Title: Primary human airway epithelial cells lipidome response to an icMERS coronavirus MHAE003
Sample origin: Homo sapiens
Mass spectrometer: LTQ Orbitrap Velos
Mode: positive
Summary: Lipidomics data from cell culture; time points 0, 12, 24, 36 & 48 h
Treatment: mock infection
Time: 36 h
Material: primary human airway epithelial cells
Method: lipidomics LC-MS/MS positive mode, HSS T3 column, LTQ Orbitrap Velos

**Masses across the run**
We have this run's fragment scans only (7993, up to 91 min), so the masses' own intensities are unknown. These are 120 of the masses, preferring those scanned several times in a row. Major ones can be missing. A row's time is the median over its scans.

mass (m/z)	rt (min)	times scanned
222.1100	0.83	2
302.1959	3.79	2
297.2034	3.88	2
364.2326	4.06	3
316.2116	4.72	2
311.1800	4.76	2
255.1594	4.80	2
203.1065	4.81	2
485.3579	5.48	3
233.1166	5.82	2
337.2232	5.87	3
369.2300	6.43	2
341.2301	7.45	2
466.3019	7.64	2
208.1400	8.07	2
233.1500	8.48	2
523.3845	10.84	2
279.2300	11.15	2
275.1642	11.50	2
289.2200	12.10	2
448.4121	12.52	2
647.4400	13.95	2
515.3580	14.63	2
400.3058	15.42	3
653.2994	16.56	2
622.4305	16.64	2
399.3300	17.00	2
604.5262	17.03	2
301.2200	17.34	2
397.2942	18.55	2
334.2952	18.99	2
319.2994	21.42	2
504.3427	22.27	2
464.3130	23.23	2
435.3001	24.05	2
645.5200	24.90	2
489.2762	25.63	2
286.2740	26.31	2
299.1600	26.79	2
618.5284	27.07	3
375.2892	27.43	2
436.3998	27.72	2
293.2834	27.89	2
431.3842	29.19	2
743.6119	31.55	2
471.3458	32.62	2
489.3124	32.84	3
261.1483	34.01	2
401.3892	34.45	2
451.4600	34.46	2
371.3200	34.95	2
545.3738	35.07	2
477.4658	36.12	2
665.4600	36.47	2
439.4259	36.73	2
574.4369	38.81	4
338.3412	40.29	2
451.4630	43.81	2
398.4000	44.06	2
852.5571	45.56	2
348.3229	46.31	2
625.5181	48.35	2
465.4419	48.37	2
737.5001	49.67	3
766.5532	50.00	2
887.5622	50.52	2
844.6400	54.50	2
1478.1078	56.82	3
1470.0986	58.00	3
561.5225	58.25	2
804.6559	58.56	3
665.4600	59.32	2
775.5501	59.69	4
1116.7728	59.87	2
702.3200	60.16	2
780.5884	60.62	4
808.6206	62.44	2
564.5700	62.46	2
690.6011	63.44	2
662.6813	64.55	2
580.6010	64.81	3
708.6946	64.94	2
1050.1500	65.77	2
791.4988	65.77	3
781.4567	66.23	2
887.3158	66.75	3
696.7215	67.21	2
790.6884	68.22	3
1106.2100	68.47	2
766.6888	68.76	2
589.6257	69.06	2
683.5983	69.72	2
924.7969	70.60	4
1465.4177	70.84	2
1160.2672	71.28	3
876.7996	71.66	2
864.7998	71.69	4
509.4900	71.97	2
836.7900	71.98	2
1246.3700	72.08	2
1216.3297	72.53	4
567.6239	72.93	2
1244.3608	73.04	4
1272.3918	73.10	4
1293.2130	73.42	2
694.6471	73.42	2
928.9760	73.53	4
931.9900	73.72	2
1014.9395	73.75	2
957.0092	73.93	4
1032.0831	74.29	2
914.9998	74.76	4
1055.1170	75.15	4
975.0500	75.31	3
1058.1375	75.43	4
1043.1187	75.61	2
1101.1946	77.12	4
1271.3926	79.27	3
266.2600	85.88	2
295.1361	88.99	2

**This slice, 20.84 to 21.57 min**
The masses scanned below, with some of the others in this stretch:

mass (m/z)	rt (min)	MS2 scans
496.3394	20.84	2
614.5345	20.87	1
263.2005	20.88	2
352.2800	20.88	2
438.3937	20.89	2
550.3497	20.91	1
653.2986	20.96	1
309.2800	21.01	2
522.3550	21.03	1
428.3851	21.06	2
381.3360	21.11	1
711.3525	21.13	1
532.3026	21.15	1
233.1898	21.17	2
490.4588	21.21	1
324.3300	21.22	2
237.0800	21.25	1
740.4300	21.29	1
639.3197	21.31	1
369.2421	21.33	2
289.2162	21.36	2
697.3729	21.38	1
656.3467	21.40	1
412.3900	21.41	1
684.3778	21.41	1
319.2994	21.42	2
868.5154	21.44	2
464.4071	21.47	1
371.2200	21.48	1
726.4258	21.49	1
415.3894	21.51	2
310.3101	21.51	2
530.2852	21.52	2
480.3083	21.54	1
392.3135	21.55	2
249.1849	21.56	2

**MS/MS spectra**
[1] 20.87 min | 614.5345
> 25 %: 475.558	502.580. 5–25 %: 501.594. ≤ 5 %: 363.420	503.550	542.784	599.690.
Reads as inorganic or metal-containing ion. This scan alone may not settle the call. Confidence 0.78.

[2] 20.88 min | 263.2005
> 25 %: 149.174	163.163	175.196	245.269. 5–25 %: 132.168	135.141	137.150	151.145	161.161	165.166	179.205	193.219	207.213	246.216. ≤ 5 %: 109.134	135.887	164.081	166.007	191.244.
Ion formula C17H27O2+; adduct and structure open. This scan alone may not settle the call. Some main peaks are unassigned, so the spectrum may be mixed.

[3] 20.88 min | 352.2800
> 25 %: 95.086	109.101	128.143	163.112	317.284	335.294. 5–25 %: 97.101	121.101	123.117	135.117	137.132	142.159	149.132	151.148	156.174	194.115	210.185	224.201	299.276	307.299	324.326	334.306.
Small ions: 156.174 C10H22N+, 151.148 C11H19+, 149.132 C11H17+, 142.159 C9H20N+, 137.132 C10H17+, 135.117 C10H15+, 128.143 C8H18N+, 123.117 C9H15+, 121.101 C9H13+, 109.101 C8H13+, 97.101 C7H13+, 95.086 C7H11+.

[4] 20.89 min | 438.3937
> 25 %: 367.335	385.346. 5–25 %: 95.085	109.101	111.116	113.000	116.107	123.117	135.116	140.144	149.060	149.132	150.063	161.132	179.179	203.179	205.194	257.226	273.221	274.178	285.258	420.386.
Best ion formula, uncertain: C27H52NO3+. Confidence 0.78.
Annotated peaks:
m/z 95.085 C7H11+
m/z 109.101 C8H13+
m/z 111.116 C8H15+
m/z 123.117 C9H15+
m/z 135.116 C10H15+
m/z 149.060 C9H9O2+
m/z 149.132 C11H17+
m/z 161.132 C12H17+
m/z 179.179 C13H23+
m/z 203.179 C15H23+
m/z 205.194 C15H25+
m/z 367.335 C27H43+
m/z 385.346 C27H45O+ loss of 2 H2O + NH3
m/z 420.386 C27H50NO2+ loss of H2O

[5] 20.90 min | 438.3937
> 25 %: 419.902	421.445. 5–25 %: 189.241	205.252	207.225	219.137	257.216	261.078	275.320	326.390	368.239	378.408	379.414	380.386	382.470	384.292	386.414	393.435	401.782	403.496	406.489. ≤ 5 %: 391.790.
Best ion formula, uncertain: C27H52NO3+. This scan alone may not settle the call. Some main peaks are unassigned, so the spectrum may be mixed.

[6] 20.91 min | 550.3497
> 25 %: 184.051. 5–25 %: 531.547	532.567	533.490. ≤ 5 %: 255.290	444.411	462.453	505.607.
A weak lead: PC 19:1, C27H52NO8P, [M+H]+. This scan alone may not settle the call. Confidence 0.57.

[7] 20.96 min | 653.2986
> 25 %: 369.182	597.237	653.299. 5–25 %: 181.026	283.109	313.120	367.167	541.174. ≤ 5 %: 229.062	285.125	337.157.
Best ion formula, uncertain: C33H51O9P2+. Confidence 0.58.
Annotated peaks:
m/z 181.026 C5H10O5P+
m/z 283.109 C14H20O4P+
m/z 369.182 C19H30O5P+
m/z 541.174 C25H35O9P2+ loss of C8H16
m/z 597.237 C29H43O9P2+ loss of C4H8
m/z 653.299 C33H51O9P2+ precursor

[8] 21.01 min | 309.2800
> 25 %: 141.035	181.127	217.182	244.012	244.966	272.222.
Best ion formula, uncertain: C20H37O2+. This scan alone may not settle the call. Some main peaks are unassigned, so the spectrum may be mixed.

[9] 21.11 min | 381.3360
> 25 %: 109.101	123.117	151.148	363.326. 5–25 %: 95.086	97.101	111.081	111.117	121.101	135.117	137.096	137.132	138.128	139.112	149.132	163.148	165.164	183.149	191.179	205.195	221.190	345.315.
Likely formula C24H44O3 ([M+H]+, ion C24H45O3+). This scan alone may not settle the call. Confidence 0.75.
Annotated peaks:
m/z 95.086 C7H11+
m/z 97.101 C7H13+
m/z 109.101 C8H13+
m/z 111.081 C7H11O+
m/z 111.117 C8H15+
m/z 121.101 C9H13+
m/z 123.117 C9H15+
m/z 135.117 C10H15+
m/z 137.096 C9H13O+
m/z 137.132 C10H17+
m/z 139.112 C9H15O+
m/z 149.132 C11H17+
m/z 151.148 C11H19+
m/z 163.148 C12H19+
m/z 165.164 C12H21+
m/z 191.179 C14H23+ loss of C10H22O3
m/z 205.195 C15H25+ loss of C9H20O3
m/z 221.190 C15H25O+ loss of C9H20O2
m/z 345.315 C24H41O+ loss of 2 H2O
m/z 363.326 C24H43O2+ loss of H2O

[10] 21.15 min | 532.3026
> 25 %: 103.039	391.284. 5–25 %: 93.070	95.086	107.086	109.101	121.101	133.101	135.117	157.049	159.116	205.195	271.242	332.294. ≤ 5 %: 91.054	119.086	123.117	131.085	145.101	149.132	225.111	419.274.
Likely formula C26H46NO8P ([M+H]+, ion C26H47NO8P+). Confidence 0.83.
Annotated peaks:
m/z 93.070 C7H9+
m/z 95.086 C7H11+
m/z 103.039 C4H7O3+
m/z 107.086 C8H11+
m/z 109.101 C8H13+
m/z 121.101 C9H13+
m/z 131.085 C10H11+
m/z 133.101 C10H13+
m/z 135.117 C10H15+
m/z 149.132 C11H17+
m/z 157.049 C7H9O4+
m/z 159.116 C12H15+
m/z 205.195 C15H25+
m/z 225.111 C12H17O4+
m/z 271.242 C20H31+
m/z 332.294 C22H38NO+
m/z 391.284 C24H39O4+ loss of C2H8NO4P

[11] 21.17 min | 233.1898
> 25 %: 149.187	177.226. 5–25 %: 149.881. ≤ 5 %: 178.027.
Ion formula C16H25O+; adduct and structure open. This scan alone may not settle the call. Some main peaks are unassigned, so the spectrum may be mixed.

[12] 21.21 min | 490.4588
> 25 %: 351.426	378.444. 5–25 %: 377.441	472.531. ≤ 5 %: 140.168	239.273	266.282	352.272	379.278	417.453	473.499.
Ion formula C28H56N7+; adduct and structure open. This scan alone may not settle the call. Some main peaks are unassigned, so the spectrum may be mixed.

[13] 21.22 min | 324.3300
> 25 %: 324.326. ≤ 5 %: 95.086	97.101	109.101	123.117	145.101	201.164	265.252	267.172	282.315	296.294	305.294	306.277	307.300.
Small ions: 123.117 C9H15+, 109.101 C8H13+, 97.101 C7H13+, 95.086 C7H11+.

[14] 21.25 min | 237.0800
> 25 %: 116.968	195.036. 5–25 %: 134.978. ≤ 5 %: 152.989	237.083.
Reads as inorganic or metal-containing ion. Confidence 0.93.

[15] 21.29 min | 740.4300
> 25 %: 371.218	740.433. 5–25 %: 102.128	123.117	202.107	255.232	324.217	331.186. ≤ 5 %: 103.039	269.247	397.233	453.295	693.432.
Candidate ion formulas, none certain: C40H63NNaO10+ 0.13. Small ions: 123.117 C9H15+, 102.128 C6H16N+.

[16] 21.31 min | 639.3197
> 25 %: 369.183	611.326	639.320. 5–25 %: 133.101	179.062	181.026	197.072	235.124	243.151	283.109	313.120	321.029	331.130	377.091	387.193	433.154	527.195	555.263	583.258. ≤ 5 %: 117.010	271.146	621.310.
Candidate ion formulas, none certain: C42H43N2O4+ 0.55. The first would be C42H42N2O4 as [M+H]+. Assuming C42H43N2O4+: assigned product ions: 621.310 C42H41N2O3+, 611.326 C41H43N2O3+, 583.258 C38H35N2O4+, 527.195 C34H27N2O4+, 433.154 C28H21N2O3+, 387.193 C26H27O3+, 377.091 C24H13N2O3+, 331.130 C22H19O3+, 243.151 C15H19N2O+, 235.124 C16H15N2+, 197.072 C12H9N2O+, 181.026 C7H5N2O4+, 133.101 C10H13+. Neutral losses: CO to 611.326, C4H8 to 583.258.

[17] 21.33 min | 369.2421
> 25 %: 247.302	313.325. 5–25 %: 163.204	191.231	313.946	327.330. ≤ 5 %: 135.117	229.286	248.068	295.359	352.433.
Ion formula C24H33O3+; adduct and structure open. This scan alone may not settle the call. Some main peaks are unassigned, so the spectrum may be mixed.

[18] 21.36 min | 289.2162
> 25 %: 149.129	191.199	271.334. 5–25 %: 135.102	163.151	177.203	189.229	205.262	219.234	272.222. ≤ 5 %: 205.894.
Ion formula C19H29O2+; adduct and structure open. This scan alone may not settle the call. Some main peaks are unassigned, so the spectrum may be mixed.

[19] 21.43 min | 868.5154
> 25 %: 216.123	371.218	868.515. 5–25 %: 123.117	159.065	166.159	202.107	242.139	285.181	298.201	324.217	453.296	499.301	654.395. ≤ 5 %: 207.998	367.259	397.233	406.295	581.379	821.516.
Small ions: 166.159 C11H20N+, 123.117 C9H15+.

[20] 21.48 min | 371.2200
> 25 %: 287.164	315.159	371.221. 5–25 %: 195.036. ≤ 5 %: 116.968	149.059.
Best ion formula, uncertain: C23H31O4+. Confidence 0.57.
Annotated peaks:
m/z 287.164 C18H23O3+ loss of C5H8O
m/z 315.159 C19H23O4+ loss of C4H8
m/z 371.221 C23H31O4+ precursor

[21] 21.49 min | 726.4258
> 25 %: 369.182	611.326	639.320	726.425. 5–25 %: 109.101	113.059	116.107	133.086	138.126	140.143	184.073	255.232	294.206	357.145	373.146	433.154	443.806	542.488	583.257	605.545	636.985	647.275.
Candidate ion formulas, none certain: C34H64NO15+ 0.18. Small ions: 140.143 C9H18N+, 109.101 C8H13+.

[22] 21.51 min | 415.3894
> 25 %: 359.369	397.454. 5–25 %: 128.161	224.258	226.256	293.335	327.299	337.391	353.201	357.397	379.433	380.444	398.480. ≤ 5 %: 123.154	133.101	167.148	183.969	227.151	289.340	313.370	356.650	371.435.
Best ion formula, uncertain: C24H51N2O3+. Another ion of the same compound would help confirm this. Some main peaks are unassigned, so the spectrum may be mixed.

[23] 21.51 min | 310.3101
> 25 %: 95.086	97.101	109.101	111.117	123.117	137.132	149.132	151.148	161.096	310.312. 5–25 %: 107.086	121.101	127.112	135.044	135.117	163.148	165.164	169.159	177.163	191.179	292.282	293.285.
Best ion formula, uncertain: C20H40NO+. Confidence 0.55.
Annotated peaks:
m/z 95.086 C7H11+
m/z 97.101 C7H13+
m/z 107.086 C8H11+
m/z 109.101 C8H13+
m/z 111.117 C8H15+ loss of C12H25NO
m/z 121.101 C9H13+
m/z 123.117 C9H15+ loss of C11H25NO
m/z 127.112 C8H15O+ loss of C12H25N
m/z 135.117 C10H15+
m/z 137.132 C10H17+ loss of C10H23NO
m/z 149.132 C11H17+
m/z 151.148 C11H19+ loss of C9H21NO
m/z 163.148 C12H19+
m/z 165.164 C12H21+ loss of C8H19NO
m/z 169.159 C11H21O+ loss of C9H19N
m/z 293.285 C20H37O+ loss of NH3
m/z 310.312 C20H40NO+ precursor

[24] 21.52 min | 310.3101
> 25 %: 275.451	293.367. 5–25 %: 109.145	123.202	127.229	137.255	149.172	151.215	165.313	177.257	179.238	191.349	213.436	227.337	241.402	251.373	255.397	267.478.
Best ion formula, uncertain: C20H40NO+. This scan alone may not settle the call. Some main peaks are unassigned, so the spectrum may be mixed.

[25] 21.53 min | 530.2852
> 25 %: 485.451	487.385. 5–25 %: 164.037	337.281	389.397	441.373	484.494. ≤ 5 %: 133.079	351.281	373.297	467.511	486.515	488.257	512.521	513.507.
Ion formula C24H46NNaO8P+; adduct and structure open. This scan alone may not settle the call. Some main peaks are unassigned, so the spectrum may be mixed.

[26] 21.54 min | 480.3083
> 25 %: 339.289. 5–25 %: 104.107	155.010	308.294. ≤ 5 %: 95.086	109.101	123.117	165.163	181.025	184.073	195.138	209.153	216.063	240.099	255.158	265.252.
LPE 18:1, C23H46NO7P, [M+H]+; lysophosphatidylethanolamine by its class-specific fragments. Double-bond position and branching are not determined.
Annotated peaks:
m/z 155.010 C3H8O5P+
m/z 195.138 C12H19O2+
m/z 240.099 C8H19NO5P+
m/z 265.252 C18H33O+
m/z 308.294 C20H38NO+ loss of C3H9O6P
m/z 339.289 C21H39O3+ loss of C2H8NO4P

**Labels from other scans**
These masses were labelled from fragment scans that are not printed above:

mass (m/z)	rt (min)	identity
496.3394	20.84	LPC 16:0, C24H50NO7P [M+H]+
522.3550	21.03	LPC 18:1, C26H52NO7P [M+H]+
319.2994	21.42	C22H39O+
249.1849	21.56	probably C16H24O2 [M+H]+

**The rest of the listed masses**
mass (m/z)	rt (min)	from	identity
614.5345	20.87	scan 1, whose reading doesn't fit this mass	not assigned
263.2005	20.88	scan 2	probably C17H27O2+ (the spectrum may be mixed)
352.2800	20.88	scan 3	not assigned
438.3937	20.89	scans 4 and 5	tentatively C27H52NO3+
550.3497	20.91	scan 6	tentatively PC 19:1, C27H52NO8P [M+H]+
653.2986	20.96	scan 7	tentatively C33H51O9P2+
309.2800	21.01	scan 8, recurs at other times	tentatively C20H37O2+ (the spectrum may be mixed) (perhaps background, or a peak's tail)
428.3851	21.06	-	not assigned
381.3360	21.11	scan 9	probably C24H44O3 [M+H]+
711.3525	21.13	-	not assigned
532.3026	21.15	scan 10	probably C26H46NO8P [M+H]+
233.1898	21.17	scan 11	probably C16H25O+ (the spectrum may be mixed)
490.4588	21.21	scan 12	probably C28H56N7+ (the spectrum may be mixed)
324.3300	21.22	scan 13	not assigned
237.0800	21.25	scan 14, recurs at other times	probably an inorganic or metal-containing ion (perhaps background, or a peak's tail)
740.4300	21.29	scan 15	not assigned
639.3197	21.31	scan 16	not assigned
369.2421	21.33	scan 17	probably C24H33O3+ (the spectrum may be mixed)
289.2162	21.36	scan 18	probably C19H29O2+ (the spectrum may be mixed)
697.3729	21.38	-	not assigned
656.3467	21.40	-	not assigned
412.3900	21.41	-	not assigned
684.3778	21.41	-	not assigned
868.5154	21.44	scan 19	not assigned
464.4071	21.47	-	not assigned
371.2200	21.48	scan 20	tentatively C23H31O4+
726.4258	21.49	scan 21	not assigned
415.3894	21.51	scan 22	tentatively C24H51N2O3+ (the spectrum may be mixed)
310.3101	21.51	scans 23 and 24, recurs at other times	tentatively C20H40NO+ (perhaps background, or a peak's tail)
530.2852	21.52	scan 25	probably C24H46NNaO8P+ (the spectrum may be mixed)
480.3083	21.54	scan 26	LPE 18:1, C23H46NO7P [M+H]+
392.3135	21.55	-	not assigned